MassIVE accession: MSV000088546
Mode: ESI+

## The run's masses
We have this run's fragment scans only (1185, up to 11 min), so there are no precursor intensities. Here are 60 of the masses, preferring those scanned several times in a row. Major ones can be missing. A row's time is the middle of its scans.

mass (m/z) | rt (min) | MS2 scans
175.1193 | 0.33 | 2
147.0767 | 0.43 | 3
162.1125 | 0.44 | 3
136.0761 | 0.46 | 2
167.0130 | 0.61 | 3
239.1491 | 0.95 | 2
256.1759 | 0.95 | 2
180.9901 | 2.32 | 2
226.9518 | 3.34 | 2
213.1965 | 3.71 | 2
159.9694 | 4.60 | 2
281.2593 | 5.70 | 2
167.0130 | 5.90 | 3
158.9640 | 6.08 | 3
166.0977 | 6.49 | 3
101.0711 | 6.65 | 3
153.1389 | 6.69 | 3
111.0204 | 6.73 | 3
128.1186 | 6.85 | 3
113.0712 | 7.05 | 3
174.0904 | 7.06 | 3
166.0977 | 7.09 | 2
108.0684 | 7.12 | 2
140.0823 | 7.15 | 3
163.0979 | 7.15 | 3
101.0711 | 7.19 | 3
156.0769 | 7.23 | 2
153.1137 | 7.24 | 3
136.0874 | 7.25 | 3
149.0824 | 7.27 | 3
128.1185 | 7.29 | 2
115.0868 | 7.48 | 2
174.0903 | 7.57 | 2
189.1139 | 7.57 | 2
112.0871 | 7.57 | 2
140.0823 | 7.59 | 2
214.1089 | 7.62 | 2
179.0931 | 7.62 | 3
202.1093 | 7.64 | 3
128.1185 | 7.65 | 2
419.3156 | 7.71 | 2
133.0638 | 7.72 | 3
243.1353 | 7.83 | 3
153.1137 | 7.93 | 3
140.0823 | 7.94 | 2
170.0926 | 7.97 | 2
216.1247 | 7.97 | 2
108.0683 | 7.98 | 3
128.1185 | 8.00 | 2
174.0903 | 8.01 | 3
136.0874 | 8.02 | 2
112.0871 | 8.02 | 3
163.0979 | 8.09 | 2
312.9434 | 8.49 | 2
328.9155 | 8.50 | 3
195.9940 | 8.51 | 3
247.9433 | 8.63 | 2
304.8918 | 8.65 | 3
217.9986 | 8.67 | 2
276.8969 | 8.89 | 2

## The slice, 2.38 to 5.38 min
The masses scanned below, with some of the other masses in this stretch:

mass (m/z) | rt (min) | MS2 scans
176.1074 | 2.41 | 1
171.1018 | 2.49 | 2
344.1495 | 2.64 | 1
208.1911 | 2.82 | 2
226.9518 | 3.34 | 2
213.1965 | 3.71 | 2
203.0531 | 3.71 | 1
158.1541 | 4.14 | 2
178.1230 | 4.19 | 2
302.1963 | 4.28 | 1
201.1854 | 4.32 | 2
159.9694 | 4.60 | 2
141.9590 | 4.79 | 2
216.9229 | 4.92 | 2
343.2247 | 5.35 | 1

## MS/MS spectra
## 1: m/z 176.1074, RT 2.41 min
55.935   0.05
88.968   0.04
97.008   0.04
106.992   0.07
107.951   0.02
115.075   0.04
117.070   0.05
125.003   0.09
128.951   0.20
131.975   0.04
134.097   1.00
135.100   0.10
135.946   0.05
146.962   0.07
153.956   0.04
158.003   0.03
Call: Tentative composition C11H14NO+. Estimated probability 0.82.
Annotated peaks:
  117.070 = C9H9+ loss of C2H5NO
  134.097 = C9H12N+ loss of C2H2O

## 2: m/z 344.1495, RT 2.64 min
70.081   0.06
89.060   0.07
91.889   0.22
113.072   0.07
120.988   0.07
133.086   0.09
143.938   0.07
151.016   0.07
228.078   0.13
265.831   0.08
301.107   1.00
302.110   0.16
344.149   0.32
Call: Tentative composition C19H22NO5+. Estimated probability 0.55.
Annotated peaks:
  228.078 = C14H12O3+•
  301.107 = C17H17O5+ loss of C2H5N
  344.149 = C19H22NO5+ (precursor)

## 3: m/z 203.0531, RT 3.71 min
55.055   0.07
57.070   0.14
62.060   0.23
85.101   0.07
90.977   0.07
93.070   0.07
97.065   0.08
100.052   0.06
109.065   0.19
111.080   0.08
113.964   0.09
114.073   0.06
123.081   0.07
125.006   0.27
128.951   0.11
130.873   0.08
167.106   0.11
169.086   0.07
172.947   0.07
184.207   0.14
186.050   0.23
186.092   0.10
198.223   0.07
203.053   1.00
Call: Likely Diphenylsulfoxide, [O-][S+](c1ccccc1)c1ccccc1 (C12H10OS, [M+H]+).

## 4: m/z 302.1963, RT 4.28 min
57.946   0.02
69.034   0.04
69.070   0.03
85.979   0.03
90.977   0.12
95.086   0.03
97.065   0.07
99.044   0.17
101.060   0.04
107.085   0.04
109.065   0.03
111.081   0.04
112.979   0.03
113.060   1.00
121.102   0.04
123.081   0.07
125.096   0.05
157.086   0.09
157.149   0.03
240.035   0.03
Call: C15H28NO5+; most likely C15H24O5 as [M+NH4]+. No structure assigned. Estimated probability 0.81.
Annotated peaks:
  97.065 = C6H9O+
  99.044 = C5H7O2+
  107.085 = C8H11+
  111.081 = C7H11O+
  113.060 = C6H9O2+
  123.081 = C8H11O+
  125.096 = C8H13O+
  157.086 = C8H13O3+

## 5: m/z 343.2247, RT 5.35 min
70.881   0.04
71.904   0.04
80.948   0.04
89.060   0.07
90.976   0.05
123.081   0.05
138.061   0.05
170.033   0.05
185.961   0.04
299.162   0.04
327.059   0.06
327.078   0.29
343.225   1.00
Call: By mass alone: 123.081 C8H11O+, 89.060 C4H9O2+. Often a marker: 89.060 (polyethylene glycol unit); isomers are possible. No formula scored well. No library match.

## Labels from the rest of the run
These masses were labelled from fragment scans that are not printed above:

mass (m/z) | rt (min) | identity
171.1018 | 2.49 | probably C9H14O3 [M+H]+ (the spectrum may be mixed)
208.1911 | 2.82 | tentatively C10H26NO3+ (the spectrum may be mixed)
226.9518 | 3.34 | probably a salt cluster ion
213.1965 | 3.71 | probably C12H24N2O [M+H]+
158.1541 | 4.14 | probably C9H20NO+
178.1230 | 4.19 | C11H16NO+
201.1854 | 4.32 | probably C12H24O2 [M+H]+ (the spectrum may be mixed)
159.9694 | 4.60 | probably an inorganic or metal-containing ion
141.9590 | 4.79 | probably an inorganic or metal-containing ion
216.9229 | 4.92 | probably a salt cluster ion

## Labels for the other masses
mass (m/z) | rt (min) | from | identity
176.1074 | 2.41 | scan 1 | tentatively C11H14NO+
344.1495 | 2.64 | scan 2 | tentatively C19H22NO5+
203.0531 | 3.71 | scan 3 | likely Diphenylsulfoxide, C12H10OS [M+H]+, usually a lab contaminant
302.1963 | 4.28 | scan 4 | probably C15H24O5 [M+NH4]+
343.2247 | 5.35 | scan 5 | unlabelled